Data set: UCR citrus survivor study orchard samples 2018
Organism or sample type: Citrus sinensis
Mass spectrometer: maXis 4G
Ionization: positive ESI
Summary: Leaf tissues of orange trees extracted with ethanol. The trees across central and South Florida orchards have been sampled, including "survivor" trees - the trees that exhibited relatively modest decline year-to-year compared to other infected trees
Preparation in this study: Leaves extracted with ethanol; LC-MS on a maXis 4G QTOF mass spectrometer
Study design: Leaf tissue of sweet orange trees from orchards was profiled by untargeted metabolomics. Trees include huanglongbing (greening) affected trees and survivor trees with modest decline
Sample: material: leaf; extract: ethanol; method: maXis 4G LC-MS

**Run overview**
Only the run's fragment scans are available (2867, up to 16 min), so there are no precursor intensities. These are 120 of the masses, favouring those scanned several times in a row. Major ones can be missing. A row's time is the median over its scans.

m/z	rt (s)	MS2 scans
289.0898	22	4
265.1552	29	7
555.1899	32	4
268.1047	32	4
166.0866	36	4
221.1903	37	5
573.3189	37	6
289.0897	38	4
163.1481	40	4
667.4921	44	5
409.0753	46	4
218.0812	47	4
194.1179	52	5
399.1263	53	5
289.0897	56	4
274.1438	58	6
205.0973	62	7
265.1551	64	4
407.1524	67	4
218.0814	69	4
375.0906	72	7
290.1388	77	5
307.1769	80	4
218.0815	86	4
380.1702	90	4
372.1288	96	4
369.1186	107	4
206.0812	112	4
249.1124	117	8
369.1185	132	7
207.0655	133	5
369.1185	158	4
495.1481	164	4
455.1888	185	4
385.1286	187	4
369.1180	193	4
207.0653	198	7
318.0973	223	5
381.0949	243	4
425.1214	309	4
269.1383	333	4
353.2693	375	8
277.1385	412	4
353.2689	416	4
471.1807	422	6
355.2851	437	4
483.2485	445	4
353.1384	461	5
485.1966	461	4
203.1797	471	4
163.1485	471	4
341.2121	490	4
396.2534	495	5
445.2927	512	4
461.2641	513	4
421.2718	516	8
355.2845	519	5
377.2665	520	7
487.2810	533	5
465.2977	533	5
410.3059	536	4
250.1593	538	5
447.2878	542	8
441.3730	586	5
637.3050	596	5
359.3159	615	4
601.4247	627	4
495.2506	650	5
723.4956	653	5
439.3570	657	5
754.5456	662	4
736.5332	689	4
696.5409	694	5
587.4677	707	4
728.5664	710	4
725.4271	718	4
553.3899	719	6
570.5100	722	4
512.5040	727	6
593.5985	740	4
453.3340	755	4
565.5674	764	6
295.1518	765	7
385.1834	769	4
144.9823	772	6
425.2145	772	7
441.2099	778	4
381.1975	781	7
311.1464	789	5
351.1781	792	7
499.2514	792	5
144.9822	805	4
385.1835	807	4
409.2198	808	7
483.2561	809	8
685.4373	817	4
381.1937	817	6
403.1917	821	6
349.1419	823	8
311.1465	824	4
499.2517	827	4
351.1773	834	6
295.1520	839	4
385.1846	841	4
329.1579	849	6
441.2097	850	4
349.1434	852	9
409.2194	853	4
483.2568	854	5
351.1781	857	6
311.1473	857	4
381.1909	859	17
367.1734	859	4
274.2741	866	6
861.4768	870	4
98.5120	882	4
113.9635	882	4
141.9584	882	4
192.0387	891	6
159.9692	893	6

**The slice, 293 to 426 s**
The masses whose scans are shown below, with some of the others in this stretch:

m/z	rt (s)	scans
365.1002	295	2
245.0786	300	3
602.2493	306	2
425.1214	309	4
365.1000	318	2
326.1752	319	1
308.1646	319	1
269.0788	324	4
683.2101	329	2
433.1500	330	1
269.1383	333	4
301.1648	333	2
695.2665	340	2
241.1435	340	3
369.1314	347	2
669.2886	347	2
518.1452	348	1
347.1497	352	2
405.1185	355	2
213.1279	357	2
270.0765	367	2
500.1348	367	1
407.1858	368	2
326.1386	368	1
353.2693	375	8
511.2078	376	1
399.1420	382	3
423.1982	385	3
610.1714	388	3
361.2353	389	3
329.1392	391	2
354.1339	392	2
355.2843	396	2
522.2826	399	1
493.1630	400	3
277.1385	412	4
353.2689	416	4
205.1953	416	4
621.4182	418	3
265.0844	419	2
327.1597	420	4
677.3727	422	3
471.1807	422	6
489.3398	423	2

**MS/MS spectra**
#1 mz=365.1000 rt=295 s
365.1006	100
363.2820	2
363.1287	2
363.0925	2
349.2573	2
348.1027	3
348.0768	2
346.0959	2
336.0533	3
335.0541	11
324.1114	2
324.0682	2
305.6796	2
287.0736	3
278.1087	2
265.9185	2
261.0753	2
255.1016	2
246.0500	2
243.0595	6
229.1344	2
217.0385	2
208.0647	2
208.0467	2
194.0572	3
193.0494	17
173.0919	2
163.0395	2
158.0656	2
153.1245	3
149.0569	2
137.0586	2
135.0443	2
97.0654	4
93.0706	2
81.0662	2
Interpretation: Tentative composition C19H18NaO6+.

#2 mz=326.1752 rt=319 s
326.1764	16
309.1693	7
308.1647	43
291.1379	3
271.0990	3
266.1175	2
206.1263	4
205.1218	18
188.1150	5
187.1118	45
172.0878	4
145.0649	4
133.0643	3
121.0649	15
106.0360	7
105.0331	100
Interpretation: Likely formula C20H23NO3 ([M+H]+, ion C20H24NO3+). Confidence 0.94.
Peak formulas, by exact mass:
105.0331 = C7H5O+
121.0649 = C8H9O+
145.0649 = C10H9O+
187.1118 = C13H15O+
205.1218 = C13H17O2+
308.1647 = C20H22NO2+ (H2O lost)
326.1764 = precursor

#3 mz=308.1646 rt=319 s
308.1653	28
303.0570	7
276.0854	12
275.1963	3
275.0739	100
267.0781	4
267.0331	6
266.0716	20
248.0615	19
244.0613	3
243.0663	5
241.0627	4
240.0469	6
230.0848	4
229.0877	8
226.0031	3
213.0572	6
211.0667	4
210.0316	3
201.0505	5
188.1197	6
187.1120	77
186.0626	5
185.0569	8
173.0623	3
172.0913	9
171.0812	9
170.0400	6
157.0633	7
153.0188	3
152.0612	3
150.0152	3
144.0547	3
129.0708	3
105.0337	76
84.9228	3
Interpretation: Elutes with scan 2, and together they fit one molecule, C20H23NO3, as [M+H]+ there and [M+H-H2O]+ here. That would make the ion C20H22NO2+.
Peak formulas, by exact mass:
105.0337 = C7H5O+
171.0812 = C12H11O+
187.1120 = C13H15O+
308.1653 = precursor

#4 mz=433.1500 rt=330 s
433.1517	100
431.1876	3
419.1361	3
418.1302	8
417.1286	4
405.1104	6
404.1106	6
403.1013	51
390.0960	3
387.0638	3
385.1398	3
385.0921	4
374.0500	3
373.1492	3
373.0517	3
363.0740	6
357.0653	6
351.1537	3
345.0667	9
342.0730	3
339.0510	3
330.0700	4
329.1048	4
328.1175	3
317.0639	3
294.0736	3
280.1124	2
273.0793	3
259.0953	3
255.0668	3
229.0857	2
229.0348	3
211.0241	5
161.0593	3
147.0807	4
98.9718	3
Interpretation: Likely formula C22H24O9 ([M+H]+, ion C22H25O9+). Confidence 0.92. Class: Flavonoids.
Peak formulas, by exact mass:
147.0807 = C10H11O+
161.0593 = C10H9O2+
211.0241 = C9H7O6+
229.0348 = C9H9O7+
229.0857 = C14H13O3+
259.0953 = C15H15O4+
385.0921 = C20H17O8+
403.1013 = C20H19O9+ (C2H6 lost)
404.1106 = C20H20O9+•
433.1517 = precursor
Candidates for C22H24O9 [M+H]+, with the chance of each:
COc1c(O)ccc2c(C3OC(CO)C(O)C(O)C3O)c3cc(C)cc(O)c3c(O)c12 0.14
Agecorynin C, COc1cc(OC)c(-c2cc(=O)c3c(OC)c(OC)c(OC)c(OC)c3o2)cc1OC 0.06
COc1cc(-c2oc3c(OC)c(OC)cc(OC)c3c(=O)c2OC)cc(OC)c1OC 0.04
none of these 0.76

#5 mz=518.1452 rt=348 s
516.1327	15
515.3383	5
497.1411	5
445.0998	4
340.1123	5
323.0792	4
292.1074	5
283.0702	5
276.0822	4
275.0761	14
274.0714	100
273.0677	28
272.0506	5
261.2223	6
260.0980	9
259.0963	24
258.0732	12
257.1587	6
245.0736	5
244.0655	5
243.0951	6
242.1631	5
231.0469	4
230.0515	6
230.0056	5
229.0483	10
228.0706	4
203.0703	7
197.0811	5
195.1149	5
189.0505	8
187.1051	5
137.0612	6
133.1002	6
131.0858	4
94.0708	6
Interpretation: Tentative composition C28H24NO9+. Confidence 0.58.
Peak formulas, by exact mass:
131.0858 = C10H11+
133.1002 = C10H13+
197.0811 = C10H13O4+
203.0703 = C12H11O3+
230.0515 = C5H12NO9+
258.0732 = C11H14O7+•
259.0963 = C15H15O4+
274.0714 = C14H12NO5+
340.1123 = C26H14N+
Candidates for C28H23NO9 [M+H]+, with the chance of each:
COc1cc(O)c2c(=O)c3ccc(O)c(OC4c5c(ccc6ccc(=O)oc56)OC(C)(C)C4O)c3[nH]c2c1 0.11
none of these 0.89

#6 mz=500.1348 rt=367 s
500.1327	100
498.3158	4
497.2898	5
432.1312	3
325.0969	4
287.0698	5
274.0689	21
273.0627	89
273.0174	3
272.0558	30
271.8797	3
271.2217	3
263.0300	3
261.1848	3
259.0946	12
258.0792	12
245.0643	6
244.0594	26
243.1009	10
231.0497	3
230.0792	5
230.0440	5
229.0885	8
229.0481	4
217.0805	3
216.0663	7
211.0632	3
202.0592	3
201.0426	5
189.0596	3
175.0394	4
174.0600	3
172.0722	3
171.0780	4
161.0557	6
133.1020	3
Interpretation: Likely formula C28H21NO8 ([M+H]+, ion C28H22NO8+). Confidence 0.93. Class: Quinolines and derivatives.
Peak formulas, by exact mass:
175.0394 = C10H7O3+
216.0663 = C12H10NO3+
230.0440 = C12H8NO4+
243.1009 = C15H15O3+
244.0594 = C13H10NO4+
272.0558 = C14H10NO5+
273.0627 = C14H11NO5+•
287.0698 = C19H11O3+
500.1327 = precursor
Candidates for C28H21NO8 [M+H]+, with the chance of each:
COc1cc(O)c2c(=O)c3ccc(O)c(OC4=CC(C)(C)Oc5ccc6ccc(=O)oc6c54)c3[nH]c2c1 (in silico) 0.06
Cn1c2cc(O)cc(O)c2c(=O)c2ccc3c(c21)OCC(C)(C=Cc1c(O)ccc2ccc(=O)oc12)O3 (in silico) 0.04
none of these 0.90

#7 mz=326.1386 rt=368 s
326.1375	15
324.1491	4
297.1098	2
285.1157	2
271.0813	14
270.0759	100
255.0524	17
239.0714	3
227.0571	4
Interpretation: Composition C19H20NO4+; not identified further. Confidence 1.00.
Peak formulas, by exact mass:
255.0524 = C14H9NO4+•
270.0759 = C15H12NO4+ (C4H8 lost)
326.1375 = precursor
Candidates for C19H19NO4 [M+H]+, with the chance of each:
Junosine, CC(C)=CCc1c(O)cc2c(c1O)c(=O)c1cccc(O)c1n2C 0.22
Buxifoliadine C, COc1cc2[nH]c3c(O)cccc3c(=O)c2c(O)c1CC=C(C)C 0.10
Glycocitrine-I, CC(C)=CCc1c(O)cc(O)c2c(=O)c3cccc(O)c3n(C)c12 0.06
none of these 0.62

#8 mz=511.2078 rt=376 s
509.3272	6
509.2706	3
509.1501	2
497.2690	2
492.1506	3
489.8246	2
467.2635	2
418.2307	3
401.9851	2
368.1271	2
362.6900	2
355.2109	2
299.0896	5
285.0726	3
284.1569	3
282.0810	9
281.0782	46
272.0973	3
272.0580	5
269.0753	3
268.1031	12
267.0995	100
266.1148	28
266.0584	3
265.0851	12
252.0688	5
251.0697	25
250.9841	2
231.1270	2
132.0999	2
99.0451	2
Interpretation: Composition C30H32NaO6+; not identified further. Confidence 0.94.
Peak formulas, by exact mass:
251.0697 = C16H11O3+
265.0851 = C17H13O3+
266.1148 = C14H18O5+•
267.0995 = C15H16NaO3+
281.0782 = C15H14NaO4+
299.0896 = C15H16NaO5+

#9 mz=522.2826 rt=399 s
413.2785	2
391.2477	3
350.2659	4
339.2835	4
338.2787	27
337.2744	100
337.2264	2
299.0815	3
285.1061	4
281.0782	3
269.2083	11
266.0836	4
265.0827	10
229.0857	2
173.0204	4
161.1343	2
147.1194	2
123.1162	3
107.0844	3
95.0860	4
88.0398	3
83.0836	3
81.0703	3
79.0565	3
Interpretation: Composition C24H45NO9P+; not identified further. Confidence 0.99. Class: Glycerophospholipids.
Peak formulas, by exact mass:
265.0827 = C10H18O6P+
337.2744 = C21H37O3+

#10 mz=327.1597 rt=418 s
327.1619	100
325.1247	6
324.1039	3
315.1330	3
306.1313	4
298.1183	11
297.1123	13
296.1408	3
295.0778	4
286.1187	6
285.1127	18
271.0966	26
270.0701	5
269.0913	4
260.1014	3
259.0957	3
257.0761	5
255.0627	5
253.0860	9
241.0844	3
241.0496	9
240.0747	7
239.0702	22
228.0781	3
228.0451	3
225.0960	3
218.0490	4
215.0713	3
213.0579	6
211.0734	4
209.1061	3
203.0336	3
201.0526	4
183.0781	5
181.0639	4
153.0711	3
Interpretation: Precursor loses C3H6 to 285.1127, C4H8 to 271.0966, C5H8 to 259.0957. Tentative formulas, best first: C20H23O4+, score 0.81. Assuming C20H23O4+: assigned product ions: 297.1123 C18H17O4+, 285.1127 C17H17O4+, 271.0966 C16H15O4+, 259.0957 C15H15O4+, 253.0860 C16H13O3+, 241.0496 C14H9O4+, 239.0702 C15H11O3+, 203.0336 C11H7O4+, 181.0639 C13H9O+. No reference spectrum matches.

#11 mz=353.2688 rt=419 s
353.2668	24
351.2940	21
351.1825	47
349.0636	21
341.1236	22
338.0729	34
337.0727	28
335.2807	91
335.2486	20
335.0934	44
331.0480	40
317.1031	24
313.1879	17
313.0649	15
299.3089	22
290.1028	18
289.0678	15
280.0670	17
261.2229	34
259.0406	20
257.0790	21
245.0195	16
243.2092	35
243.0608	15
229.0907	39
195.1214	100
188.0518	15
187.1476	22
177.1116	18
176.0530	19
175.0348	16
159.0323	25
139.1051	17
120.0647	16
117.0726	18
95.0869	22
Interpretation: Composition C21H37O4+; not identified further. A better scan would help confirm this.

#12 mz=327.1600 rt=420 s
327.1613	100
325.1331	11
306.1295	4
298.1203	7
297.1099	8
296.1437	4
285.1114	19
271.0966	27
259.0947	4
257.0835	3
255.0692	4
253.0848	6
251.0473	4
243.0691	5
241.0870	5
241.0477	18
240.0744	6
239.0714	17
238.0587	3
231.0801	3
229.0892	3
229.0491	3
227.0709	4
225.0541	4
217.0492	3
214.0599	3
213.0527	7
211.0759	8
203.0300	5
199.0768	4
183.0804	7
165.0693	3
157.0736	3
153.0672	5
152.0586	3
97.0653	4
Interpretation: Precursor loses C4H8 to 271.0966. Low-mass fragments fit 97.0653 C6H9O+. Formula: undetermined. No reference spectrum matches.

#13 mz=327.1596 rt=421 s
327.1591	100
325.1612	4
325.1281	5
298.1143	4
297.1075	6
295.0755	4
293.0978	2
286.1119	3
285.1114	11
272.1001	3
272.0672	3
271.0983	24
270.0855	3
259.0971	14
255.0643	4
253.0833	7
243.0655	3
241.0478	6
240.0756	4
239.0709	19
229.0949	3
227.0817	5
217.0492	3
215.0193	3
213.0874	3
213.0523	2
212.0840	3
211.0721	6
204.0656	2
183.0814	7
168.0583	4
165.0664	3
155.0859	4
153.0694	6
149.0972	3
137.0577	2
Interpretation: Likely formula C20H22O4 ([M+H]+, ion C20H23O4+).

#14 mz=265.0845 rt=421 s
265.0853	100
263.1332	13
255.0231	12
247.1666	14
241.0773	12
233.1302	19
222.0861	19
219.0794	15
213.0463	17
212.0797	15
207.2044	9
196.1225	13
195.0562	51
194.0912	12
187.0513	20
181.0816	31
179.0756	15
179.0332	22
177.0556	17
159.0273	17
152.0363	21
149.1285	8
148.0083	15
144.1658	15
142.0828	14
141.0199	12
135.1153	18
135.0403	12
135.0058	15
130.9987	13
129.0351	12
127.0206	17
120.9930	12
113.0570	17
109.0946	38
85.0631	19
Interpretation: Precursor loses CH2O2 to 219.0794. Formula: undetermined. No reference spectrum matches.

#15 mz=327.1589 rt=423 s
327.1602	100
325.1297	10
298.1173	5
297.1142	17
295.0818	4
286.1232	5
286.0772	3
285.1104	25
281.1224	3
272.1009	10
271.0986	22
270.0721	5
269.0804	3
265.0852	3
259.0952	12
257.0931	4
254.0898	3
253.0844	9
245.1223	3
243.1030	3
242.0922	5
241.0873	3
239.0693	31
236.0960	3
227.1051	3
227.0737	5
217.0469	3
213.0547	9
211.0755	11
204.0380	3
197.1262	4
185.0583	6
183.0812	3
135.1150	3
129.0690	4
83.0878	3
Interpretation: Likely formula C20H22O4 ([M+H]+, ion C20H23O4+).

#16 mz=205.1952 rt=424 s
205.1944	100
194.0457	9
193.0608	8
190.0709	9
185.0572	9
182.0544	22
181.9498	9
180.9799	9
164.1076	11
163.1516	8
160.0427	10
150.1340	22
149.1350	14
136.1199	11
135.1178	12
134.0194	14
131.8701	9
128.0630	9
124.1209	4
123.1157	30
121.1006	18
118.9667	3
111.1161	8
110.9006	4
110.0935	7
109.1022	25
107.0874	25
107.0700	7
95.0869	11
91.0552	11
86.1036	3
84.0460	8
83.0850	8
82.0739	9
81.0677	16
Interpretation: Composition C15H25+; not identified further.

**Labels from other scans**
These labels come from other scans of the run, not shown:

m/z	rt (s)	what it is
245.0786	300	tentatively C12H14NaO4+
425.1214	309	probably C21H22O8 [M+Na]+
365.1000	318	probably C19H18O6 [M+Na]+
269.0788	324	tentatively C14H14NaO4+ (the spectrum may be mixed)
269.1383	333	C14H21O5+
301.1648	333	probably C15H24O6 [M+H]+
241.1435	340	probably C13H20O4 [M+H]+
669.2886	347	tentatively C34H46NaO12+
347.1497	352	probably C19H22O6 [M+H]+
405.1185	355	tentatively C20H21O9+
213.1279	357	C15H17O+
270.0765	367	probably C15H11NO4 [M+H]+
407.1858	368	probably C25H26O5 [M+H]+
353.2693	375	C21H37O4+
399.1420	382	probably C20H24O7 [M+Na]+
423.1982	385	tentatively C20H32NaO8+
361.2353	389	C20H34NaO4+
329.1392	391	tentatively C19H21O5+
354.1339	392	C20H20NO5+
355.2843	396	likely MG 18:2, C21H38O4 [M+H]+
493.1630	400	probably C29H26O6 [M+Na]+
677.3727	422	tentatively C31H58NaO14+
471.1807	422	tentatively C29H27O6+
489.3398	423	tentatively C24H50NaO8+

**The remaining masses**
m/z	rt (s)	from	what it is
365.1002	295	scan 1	tentatively C19H18NaO6+
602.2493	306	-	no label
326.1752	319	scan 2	probably C20H23NO3 [M+H]+
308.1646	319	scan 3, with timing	probably [M+H-H2O]+ of the molecule that gives 326.1752 (C20H23NO3)
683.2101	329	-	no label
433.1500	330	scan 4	probably C22H24O9 [M+H]+
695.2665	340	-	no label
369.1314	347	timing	probably [M+Na]+ of the molecule that gives 347.1497 (C19H22O6)
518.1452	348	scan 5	tentatively C28H24NO9+
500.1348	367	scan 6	probably C28H21NO8 [M+H]+
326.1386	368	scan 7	C19H20NO4+
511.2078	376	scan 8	C30H32NaO6+
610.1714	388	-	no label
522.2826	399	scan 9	C24H45NO9P+
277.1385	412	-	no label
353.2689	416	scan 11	probably C21H37O4+
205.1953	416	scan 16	probably C15H25+
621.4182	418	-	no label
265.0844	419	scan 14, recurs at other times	no label (perhaps background, or a peak's tail)
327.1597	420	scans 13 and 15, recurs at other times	probably C20H22O4 [M+H]+ (perhaps background, or a peak's tail)

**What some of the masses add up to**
- At 319 s, 2 masses probably come from one molecule, C20H23NO3: 326.1752 [M+H]+ and 308.1646 [M+H-H2O]+.
- At 352 s, 2 masses probably come from one molecule, C19H22O6: 347.1497 [M+H]+ and 369.1314 [M+Na]+.